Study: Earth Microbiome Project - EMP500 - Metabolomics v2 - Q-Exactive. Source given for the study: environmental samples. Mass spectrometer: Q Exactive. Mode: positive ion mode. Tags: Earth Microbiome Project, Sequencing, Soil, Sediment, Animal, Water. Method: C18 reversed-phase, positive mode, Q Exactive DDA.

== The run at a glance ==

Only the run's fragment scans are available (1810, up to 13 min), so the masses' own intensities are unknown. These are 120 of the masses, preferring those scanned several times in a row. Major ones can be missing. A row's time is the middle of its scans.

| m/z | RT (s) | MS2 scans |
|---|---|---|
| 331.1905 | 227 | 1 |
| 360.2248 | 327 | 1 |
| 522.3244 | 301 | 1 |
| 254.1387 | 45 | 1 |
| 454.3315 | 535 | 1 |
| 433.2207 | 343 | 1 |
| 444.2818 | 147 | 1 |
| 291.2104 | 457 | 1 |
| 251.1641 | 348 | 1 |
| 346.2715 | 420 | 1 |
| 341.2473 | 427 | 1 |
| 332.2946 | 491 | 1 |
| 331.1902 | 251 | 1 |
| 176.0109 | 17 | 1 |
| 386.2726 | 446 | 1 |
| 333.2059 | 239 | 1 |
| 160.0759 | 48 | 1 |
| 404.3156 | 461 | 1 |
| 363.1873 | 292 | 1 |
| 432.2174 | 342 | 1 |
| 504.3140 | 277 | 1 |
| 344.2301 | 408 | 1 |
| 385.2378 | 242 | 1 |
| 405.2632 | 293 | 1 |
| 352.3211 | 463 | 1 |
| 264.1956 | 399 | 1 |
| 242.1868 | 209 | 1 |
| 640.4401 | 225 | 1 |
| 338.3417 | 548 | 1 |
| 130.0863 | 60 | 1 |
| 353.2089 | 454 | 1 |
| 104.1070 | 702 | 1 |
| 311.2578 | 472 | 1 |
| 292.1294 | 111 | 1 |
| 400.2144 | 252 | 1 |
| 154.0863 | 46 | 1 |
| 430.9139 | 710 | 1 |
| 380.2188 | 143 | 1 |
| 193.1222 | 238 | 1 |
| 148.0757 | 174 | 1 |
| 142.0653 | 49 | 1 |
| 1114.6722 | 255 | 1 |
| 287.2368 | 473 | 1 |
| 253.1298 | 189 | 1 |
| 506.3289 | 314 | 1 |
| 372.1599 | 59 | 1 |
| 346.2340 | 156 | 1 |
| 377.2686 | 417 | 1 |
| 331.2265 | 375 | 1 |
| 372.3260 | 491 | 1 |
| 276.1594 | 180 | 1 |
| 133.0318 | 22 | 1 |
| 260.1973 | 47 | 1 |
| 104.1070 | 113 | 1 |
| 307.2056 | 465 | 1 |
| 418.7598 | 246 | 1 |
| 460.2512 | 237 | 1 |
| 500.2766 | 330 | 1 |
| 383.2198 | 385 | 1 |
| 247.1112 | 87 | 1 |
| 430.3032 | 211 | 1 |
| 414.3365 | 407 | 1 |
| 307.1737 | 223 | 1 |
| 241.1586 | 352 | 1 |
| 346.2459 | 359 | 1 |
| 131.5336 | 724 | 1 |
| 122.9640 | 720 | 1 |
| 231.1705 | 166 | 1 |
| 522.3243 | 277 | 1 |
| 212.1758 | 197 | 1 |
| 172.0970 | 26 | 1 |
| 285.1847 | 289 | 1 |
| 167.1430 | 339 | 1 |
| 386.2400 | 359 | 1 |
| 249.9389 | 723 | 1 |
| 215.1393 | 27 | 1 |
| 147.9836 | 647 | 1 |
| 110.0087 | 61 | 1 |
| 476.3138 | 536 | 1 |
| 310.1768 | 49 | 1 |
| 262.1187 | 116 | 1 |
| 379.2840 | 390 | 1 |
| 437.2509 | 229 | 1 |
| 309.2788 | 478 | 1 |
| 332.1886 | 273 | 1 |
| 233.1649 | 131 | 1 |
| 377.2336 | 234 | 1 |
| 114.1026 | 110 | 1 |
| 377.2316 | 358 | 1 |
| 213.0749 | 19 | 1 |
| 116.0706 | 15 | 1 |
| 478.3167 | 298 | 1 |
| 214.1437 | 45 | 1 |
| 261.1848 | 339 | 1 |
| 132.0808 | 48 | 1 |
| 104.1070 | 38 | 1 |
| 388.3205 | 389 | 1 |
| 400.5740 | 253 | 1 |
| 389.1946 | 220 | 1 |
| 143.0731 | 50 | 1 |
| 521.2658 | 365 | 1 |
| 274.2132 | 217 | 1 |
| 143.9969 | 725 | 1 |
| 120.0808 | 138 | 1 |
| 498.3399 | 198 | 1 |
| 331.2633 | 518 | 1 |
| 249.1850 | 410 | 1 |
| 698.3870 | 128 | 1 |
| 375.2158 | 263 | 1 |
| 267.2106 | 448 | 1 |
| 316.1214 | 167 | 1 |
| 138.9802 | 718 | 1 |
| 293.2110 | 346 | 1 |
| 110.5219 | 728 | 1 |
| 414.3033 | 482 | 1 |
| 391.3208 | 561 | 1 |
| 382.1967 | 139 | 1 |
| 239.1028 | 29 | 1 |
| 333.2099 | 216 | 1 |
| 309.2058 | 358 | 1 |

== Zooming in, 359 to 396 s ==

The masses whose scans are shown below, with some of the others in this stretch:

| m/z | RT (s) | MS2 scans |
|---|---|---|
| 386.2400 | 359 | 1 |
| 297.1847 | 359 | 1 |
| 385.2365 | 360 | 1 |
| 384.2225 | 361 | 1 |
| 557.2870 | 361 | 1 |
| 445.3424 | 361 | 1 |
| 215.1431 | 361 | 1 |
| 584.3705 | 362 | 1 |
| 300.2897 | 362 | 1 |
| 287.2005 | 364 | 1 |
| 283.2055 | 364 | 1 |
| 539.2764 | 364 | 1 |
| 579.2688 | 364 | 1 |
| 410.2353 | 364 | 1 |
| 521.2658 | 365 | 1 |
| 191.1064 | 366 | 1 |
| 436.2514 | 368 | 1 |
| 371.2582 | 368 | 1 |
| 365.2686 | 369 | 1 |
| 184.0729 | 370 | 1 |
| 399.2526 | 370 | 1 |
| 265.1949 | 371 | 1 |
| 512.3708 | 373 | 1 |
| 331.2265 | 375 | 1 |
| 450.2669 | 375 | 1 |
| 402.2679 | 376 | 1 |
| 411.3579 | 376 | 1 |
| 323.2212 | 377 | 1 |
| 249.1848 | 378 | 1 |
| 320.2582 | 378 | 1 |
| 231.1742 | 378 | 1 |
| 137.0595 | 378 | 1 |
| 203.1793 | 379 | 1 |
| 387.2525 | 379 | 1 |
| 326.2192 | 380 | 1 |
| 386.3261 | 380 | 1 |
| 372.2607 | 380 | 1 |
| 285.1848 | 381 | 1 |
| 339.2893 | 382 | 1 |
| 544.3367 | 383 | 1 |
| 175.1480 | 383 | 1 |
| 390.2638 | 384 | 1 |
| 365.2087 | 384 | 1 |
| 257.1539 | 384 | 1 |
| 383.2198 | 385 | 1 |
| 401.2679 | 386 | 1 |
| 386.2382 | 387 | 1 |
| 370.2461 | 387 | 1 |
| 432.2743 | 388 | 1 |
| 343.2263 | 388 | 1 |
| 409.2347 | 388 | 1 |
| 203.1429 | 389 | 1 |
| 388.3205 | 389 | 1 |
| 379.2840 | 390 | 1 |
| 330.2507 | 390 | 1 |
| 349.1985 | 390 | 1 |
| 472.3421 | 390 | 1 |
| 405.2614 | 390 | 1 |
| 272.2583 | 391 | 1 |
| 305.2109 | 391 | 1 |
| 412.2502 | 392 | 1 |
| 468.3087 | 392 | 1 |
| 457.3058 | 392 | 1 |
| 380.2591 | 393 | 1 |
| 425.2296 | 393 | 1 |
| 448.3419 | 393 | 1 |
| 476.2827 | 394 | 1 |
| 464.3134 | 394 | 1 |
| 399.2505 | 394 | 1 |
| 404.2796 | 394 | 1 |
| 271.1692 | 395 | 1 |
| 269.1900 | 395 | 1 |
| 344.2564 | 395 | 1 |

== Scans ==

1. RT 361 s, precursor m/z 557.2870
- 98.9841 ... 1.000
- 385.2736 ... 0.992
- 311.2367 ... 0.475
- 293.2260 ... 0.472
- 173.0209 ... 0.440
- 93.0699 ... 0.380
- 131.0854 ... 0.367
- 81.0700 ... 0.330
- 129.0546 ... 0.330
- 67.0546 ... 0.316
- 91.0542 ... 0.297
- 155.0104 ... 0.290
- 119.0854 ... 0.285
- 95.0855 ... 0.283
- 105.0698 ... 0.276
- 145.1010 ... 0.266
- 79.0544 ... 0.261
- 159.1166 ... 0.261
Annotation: Ion formula probably C33H42NaO6+. This ion alone may not settle the call.

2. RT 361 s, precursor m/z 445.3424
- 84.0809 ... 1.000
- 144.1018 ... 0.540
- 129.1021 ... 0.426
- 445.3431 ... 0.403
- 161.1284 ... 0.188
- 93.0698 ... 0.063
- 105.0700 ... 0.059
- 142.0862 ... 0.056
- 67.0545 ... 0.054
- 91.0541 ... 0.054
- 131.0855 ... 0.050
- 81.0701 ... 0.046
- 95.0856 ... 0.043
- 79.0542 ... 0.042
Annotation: Assigned product ions: 144.1018 C7H14NO2+, 129.1021 C6H13N2O+, 84.0809 C5H10N+. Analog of FA 20:5 amide of lysine; mass difference +14.0157, +CH2. So [M+H]+ of C27H44N2O3. Likely change: one more CH2 (methylated form or homolog). The link is tentative.

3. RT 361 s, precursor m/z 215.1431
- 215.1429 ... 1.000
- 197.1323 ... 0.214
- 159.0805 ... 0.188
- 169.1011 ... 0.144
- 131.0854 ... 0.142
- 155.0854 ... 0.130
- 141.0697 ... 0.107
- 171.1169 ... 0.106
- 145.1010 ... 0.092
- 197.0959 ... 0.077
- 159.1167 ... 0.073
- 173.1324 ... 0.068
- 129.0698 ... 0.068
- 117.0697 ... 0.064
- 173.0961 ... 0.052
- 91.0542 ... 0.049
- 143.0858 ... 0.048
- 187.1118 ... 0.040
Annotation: The ion is C15H19O+. Class: Prenol lipids.

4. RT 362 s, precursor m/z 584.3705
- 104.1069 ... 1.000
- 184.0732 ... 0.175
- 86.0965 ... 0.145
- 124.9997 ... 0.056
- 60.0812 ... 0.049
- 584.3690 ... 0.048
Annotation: Assigned ions: 184.0732 C5H15NO4P+, 104.1069 C5H14NO+. Ion formula probably C31H55NO7P+. Class: Glycerophospholipids.

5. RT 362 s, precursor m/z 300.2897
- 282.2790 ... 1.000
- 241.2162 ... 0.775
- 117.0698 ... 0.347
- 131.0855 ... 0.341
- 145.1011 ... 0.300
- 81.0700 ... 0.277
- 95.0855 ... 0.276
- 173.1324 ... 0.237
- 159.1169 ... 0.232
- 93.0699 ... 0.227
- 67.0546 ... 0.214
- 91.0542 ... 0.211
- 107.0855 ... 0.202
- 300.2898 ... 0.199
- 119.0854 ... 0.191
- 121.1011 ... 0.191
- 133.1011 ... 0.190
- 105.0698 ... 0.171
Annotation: Fragment formulas: 282.2790 C18H36NO+, 241.2162 C15H29O2+, 95.0855 C7H11+, 93.0699 C7H9+, 81.0700 C6H9+, 67.0546 C5H7+. Ion C18H38NO2+, likely [M+H]+ of C18H37NO2; structure open.

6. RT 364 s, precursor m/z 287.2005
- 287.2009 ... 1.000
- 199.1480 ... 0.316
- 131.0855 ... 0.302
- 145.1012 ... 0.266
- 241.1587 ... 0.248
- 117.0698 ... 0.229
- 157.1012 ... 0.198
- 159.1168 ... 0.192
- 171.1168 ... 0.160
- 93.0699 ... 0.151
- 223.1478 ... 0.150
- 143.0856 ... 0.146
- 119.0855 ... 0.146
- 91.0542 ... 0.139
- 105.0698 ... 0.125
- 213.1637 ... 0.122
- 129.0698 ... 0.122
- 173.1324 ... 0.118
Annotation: Peaks explained: 241.1587 C17H21O+, 199.1480 C15H19+, 145.1012 C11H13+, 131.0855 C10H11+. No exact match. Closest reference: FA 20:5;O ([M+H-H2O]+ 301.2162), shifted by -14.0157 (-CH2). That gives C19H27O2+. The scaffold is a hypothesis.

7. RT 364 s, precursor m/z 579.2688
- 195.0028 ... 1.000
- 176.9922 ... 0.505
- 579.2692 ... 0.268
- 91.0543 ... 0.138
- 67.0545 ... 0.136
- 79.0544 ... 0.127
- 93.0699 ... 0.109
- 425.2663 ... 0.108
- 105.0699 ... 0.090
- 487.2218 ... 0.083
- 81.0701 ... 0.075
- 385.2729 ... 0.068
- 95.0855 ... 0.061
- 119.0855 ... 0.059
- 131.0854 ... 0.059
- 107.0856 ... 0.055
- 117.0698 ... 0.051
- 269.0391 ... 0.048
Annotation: Probably LPG 22:6, C28H45O9P, as [M+Na]+.

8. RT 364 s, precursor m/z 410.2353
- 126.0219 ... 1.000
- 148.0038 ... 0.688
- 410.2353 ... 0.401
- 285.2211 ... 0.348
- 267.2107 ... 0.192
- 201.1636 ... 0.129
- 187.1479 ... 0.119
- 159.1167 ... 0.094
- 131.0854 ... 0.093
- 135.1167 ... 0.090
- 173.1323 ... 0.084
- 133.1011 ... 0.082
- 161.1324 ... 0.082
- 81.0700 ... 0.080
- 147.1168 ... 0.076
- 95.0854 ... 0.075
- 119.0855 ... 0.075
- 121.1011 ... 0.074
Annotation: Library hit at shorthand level: FA 20:5 amide of taurine | C22H35NO4S | [M+H]+. The chain is known only by its carbons and double bonds. Class: N-acyl amide.

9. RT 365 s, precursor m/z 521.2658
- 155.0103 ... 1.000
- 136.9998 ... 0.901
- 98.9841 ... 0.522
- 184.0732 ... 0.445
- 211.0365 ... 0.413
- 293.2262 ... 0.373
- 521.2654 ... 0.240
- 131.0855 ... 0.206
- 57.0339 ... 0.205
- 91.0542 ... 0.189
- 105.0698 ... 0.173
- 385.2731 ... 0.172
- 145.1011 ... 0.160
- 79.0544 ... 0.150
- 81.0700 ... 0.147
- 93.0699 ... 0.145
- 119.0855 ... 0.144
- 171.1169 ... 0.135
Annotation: Low-mass fragments fit 145.1011 C11H13+, 131.0855 C10H11+, 105.0698 C8H9+, 91.0542 C7H7+, 57.0339 C3H5O+. Formula: undetermined. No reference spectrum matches.

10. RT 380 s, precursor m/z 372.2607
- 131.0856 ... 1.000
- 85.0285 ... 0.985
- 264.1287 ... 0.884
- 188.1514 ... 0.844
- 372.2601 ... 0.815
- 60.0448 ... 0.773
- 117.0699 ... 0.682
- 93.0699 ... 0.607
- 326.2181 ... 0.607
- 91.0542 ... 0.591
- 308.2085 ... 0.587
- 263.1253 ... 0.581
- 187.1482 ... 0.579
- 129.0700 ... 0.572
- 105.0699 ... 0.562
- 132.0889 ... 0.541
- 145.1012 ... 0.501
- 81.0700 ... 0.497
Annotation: Precursor loses C2H6O to 326.2181. Ion formula probably C24H35O3+. The selected precursor is its M+1 isotope peak.

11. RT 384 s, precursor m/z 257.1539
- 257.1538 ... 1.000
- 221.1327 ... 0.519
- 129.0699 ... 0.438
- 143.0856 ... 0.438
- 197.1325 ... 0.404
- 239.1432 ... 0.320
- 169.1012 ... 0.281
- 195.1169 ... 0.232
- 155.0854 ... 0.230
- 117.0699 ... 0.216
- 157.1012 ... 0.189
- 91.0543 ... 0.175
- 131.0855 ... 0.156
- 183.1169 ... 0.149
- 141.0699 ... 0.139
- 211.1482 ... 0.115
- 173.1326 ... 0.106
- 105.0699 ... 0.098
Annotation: Peaks explained: 221.1327 C17H17+, 143.0856 C11H11+, 129.0699 C10H9+. The ion is C17H21O2+.

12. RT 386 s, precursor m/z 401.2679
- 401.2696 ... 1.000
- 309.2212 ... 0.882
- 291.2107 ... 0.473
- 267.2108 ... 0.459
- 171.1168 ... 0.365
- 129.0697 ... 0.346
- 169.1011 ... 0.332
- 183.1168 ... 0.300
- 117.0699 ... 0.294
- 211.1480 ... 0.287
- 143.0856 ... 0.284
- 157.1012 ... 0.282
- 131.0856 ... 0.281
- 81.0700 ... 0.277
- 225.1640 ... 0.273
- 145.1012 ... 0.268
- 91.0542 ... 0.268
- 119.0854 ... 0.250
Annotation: A weak lead: MG 22:6;O, C25H38O5, [M+H-H2O]+.

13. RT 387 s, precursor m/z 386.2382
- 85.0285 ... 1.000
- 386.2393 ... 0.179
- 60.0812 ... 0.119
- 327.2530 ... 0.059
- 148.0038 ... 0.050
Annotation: Low-mass fragments fit 85.0285 C4H5O2+, 60.0812 C3H10N+. Ranked ion formulas (unconfirmed): C16H36NO9+, score 0.62. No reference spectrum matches.

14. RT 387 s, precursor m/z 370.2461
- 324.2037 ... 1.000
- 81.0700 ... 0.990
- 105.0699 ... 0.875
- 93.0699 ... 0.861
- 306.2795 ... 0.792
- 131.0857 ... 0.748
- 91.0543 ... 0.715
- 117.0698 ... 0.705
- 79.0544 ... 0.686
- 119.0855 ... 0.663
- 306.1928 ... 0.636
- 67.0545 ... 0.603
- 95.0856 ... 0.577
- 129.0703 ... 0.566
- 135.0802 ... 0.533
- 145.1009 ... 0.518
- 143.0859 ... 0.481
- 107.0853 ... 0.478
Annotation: Precursor loses C2H6O to 324.2037. Ion formula probably C24H33O3+. The selected precursor is its M+1 isotope peak.

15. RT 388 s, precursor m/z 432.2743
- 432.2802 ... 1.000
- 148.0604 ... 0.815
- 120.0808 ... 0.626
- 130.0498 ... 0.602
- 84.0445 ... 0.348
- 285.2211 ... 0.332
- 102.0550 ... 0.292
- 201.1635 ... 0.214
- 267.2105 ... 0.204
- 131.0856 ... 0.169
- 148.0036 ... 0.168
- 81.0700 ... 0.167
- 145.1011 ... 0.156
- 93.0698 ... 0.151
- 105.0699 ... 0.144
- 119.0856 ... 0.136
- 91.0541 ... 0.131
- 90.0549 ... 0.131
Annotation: C25H37NO5, [M+H]+: FA 20:5 amide of glutamic acid or an isomer (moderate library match). Belongs to N-acyl amide.

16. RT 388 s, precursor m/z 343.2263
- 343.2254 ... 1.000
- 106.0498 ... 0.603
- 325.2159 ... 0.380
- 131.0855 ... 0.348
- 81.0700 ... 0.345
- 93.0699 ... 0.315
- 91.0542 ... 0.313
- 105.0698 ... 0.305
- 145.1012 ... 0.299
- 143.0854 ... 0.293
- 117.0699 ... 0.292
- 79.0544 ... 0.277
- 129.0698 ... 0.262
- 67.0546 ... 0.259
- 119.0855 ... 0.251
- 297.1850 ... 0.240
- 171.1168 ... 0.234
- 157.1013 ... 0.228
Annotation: Precursor loses H2O to 325.2159, C2H6O to 297.1850. The ion is C22H31O3+.
Chance of each structure for C22H32O4 [M+H-H2O]+: Iloprost, CC#CCC(C)C(O)C=CC1C(O)CC2CC(=CCCCC(=O)O)CC21: 0.17 | other: 0.83

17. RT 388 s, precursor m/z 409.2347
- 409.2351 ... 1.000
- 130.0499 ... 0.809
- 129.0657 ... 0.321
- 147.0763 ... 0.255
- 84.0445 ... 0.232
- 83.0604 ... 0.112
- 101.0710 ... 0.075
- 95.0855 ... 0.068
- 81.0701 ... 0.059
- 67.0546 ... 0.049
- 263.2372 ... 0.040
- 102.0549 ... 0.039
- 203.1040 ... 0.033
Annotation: The ion is C24H34NaO4+. This ion alone may not settle the call. Much of the strong signal is not assigned to this ion.

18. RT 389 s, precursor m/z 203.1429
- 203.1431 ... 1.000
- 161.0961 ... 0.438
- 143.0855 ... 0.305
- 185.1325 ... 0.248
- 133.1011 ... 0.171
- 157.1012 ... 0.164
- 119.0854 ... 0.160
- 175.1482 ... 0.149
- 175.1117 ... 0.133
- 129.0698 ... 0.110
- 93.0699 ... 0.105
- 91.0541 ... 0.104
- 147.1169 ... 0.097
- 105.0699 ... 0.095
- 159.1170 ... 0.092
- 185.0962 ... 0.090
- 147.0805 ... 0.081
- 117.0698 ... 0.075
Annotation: Assigned product ions: 185.1325 C14H17+, 161.0961 C11H13O+, 143.0855 C11H11+. The ion is C14H19O+.

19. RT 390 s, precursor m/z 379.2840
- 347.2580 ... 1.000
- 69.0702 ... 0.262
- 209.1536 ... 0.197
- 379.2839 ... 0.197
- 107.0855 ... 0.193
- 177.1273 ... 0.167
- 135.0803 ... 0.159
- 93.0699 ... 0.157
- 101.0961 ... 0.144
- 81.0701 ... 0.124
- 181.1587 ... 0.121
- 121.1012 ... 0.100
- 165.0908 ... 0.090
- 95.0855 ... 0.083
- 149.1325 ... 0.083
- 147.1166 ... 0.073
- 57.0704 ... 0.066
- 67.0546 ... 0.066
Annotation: The ion is C23H39O4+.

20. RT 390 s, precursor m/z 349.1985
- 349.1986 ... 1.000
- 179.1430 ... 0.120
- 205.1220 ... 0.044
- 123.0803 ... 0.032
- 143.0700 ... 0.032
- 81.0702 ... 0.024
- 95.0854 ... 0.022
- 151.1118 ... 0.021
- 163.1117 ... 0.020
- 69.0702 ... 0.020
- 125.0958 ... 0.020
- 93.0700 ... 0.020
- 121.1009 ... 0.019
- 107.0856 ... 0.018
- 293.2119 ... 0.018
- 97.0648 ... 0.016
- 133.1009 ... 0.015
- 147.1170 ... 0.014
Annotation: Ion C18H30NaO5+, likely [M+Na]+ of C18H30O5; structure open.

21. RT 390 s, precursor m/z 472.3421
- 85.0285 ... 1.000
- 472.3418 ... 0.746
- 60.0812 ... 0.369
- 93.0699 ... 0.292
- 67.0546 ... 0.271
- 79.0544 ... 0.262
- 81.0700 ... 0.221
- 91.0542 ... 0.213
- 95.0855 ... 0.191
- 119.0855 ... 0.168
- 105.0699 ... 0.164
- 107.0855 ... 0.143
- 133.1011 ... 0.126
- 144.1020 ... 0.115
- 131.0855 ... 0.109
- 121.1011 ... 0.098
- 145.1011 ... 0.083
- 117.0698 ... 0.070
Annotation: Assigned ions: 93.0699 C7H9+, 85.0285 C4H5O2+, 60.0812 C3H10N+. The ion is C29H46NO4+. Class: Fatty Acyls.

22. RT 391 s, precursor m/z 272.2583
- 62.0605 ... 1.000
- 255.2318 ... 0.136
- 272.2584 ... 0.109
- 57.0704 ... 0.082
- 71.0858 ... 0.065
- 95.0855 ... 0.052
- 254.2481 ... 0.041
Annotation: Neutral formula C16H33NO2 ([M+H]+); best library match Myristoyl Ethanolamide, SMILES CCCCCCCCCCCCCC(=O)NCCO. Chain isomers are possible. (Organic nitrogen compounds / Organonitrogen compounds)

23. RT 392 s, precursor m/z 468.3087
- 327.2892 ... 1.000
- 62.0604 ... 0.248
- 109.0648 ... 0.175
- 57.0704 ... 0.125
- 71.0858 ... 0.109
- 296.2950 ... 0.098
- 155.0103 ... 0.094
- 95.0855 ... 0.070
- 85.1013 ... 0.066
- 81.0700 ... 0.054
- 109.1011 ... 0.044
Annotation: Lipid: LPE 17:0 (C22H46NO7P, [M+H]+).

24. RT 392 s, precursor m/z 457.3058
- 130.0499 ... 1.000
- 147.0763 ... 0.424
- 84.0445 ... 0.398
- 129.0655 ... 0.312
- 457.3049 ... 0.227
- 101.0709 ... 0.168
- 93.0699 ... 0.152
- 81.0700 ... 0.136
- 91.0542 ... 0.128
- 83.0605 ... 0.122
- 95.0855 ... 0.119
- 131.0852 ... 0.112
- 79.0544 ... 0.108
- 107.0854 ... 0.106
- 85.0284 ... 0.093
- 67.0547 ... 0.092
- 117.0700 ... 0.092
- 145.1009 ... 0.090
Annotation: Ion C27H41N2O4+, likely [M+H]+ of C27H40N2O4; structure open. Class: Carboxylic acids and derivatives.

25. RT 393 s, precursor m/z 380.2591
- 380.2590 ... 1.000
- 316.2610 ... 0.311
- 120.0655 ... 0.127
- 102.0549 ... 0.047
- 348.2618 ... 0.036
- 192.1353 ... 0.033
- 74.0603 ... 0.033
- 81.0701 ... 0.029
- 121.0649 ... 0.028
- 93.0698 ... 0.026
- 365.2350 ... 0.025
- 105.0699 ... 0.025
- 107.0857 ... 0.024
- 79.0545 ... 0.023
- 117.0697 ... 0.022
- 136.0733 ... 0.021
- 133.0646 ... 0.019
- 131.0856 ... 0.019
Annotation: Low-mass fragments fit 121.0649 C8H9O+, 120.0655 C4H10NO3+, 102.0549 C4H8NO2+, 81.0701 C6H9+, 74.0603 C3H8NO+. Formula: undetermined. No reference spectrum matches.

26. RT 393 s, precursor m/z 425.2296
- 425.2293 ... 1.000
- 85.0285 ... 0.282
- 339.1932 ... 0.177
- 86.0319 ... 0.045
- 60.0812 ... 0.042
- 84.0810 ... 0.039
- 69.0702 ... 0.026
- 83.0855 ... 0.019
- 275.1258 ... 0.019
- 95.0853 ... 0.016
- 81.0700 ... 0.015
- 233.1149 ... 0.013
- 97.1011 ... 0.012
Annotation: Low-mass fragments fit 85.0285 C4H5O2+, 84.0810 C5H10N+, 83.0855 C6H11+, 69.0702 C5H9+, 60.0812 C3H10N+. Formula: undetermined. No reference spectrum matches.

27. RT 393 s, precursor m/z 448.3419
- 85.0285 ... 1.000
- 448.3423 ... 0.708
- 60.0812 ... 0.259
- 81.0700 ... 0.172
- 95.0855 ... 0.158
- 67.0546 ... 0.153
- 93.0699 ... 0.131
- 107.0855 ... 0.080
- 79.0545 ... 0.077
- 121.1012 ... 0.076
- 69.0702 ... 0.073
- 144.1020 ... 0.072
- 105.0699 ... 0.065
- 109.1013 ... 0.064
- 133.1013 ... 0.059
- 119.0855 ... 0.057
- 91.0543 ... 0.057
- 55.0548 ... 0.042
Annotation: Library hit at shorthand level: CAR 20:4 | C27H45NO4 | [M+H]+. (acylcarnitine)

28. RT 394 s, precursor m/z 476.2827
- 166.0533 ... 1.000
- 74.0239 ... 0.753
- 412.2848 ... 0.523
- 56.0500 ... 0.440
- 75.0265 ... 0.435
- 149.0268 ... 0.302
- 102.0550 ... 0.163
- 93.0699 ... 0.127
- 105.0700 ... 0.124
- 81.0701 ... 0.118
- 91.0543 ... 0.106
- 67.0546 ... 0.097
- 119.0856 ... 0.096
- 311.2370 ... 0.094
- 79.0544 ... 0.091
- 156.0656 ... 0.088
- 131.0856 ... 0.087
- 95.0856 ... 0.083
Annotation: Ion C27H42NO4S+, likely [M+H]+ of C27H41NO4S; structure open. Class: Carboxylic acids and derivatives.

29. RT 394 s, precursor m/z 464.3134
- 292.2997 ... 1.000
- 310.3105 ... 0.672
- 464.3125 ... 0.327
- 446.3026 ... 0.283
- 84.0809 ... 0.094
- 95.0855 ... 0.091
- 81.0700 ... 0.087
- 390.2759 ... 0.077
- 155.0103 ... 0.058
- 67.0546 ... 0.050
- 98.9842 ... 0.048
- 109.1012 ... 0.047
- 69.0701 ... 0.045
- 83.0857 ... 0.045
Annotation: Ion C23H47NO6P+, likely [M+H]+ of C23H46NO6P; structure open. Class: Glycerophospholipids.
Chance of each structure for C23H46NO6P [M+H]+: CCCCCC=CCC=CCCCCCCCCNCCOP(=O)(O)OCC(O)CO (in silico): 0.13 | other: 0.87

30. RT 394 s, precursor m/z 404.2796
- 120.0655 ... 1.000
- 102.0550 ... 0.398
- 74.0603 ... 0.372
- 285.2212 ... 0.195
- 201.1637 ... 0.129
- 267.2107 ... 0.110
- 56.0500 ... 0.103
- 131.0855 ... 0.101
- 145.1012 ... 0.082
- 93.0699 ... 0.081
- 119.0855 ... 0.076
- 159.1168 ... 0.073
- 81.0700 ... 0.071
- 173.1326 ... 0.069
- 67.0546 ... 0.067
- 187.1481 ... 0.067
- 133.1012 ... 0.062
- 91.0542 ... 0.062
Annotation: C24H37NO4, [M+H]+: FA 20:5 amide of threonine or an isomer (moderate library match). The chain is known only by its carbons and double bonds. Belongs to N-acyl amide.

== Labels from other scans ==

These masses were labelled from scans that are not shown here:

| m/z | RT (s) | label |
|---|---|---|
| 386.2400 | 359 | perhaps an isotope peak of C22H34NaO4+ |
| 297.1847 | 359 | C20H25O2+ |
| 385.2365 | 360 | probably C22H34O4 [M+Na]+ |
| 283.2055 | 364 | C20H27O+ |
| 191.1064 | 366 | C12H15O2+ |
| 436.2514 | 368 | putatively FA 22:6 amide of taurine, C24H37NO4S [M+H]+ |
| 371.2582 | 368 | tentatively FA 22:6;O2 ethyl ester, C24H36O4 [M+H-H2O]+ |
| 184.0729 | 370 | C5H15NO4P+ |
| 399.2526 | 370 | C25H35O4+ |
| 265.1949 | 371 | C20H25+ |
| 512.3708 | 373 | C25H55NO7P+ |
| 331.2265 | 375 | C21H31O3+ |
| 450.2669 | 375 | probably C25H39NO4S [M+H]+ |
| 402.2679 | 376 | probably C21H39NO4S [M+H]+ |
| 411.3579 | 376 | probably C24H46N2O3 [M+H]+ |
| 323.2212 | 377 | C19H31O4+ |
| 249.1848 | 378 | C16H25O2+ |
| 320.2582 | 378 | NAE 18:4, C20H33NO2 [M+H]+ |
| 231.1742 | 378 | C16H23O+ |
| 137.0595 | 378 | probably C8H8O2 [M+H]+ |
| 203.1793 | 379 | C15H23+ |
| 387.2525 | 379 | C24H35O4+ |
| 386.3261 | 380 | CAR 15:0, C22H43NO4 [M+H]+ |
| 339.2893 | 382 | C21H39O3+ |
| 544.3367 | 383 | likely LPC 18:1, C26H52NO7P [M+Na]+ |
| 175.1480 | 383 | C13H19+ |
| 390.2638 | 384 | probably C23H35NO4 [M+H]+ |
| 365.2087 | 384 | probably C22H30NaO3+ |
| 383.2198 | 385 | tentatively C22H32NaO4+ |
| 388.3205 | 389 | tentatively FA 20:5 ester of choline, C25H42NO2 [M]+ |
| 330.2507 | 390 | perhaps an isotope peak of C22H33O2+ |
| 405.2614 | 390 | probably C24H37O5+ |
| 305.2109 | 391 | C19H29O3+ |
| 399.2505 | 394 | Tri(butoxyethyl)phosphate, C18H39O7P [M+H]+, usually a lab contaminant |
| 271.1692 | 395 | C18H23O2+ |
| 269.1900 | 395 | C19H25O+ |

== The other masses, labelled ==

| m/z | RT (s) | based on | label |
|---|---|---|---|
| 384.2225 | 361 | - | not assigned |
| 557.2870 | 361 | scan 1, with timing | tentatively C33H42NaO6+, though it may just be [M+H]+ of the molecule that gives 579.2688 (likely LPG 22:6) |
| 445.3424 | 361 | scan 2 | probably C27H44N2O3 [M+H]+ |
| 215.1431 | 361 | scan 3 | C15H19O+ |
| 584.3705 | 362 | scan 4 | tentatively C31H55NO7P+ |
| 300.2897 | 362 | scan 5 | probably C18H37NO2 [M+H]+ |
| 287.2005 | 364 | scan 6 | C19H27O2+ |
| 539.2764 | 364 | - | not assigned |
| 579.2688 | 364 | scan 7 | likely LPG 22:6, C28H45O9P [M+Na]+ |
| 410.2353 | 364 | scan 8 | putatively FA 20:5 amide of taurine, C22H35NO4S [M+H]+ |
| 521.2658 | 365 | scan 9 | not assigned |
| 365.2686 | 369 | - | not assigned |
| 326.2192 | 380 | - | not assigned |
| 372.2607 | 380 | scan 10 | perhaps an isotope peak of C24H35O3+ |
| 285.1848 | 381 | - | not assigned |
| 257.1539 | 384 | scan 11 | C17H21O2+ |
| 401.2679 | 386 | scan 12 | tentatively MG 22:6;O, C25H38O5 [M+H-H2O]+ |
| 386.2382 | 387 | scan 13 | not assigned |
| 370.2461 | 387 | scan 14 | perhaps an isotope peak of C24H33O3+ |
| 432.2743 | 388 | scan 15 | tentatively FA 20:5 amide of glutamic acid or an isomer, C25H37NO5 [M+H]+ |
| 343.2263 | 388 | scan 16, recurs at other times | C22H31O3+ (perhaps background, or a peak's tail) |
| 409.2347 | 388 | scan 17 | probably C24H34NaO4+ (the spectrum may be mixed) |
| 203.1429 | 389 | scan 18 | C14H19O+ |
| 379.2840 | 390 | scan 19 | C23H39O4+ |
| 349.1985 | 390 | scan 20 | probably C18H30O5 [M+Na]+ |
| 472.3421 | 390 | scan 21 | C29H46NO4+ |
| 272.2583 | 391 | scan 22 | putatively Myristoyl Ethanolamide or an isomer, C16H33NO2 [M+H]+ |
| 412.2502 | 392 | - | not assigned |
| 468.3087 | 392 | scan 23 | LPE 17:0, C22H46NO7P [M+H]+ |
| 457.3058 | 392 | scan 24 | probably C27H40N2O4 [M+H]+ |
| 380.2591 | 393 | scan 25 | not assigned |
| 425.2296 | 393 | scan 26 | not assigned |
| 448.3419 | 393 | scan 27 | putatively CAR 20:4, C27H45NO4 [M+H]+ |
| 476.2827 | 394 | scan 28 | probably C27H41NO4S [M+H]+ |
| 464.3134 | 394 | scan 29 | probably C23H46NO6P [M+H]+ |
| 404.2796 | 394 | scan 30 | tentatively FA 20:5 amide of threonine or an isomer, C24H37NO4 [M+H]+ |
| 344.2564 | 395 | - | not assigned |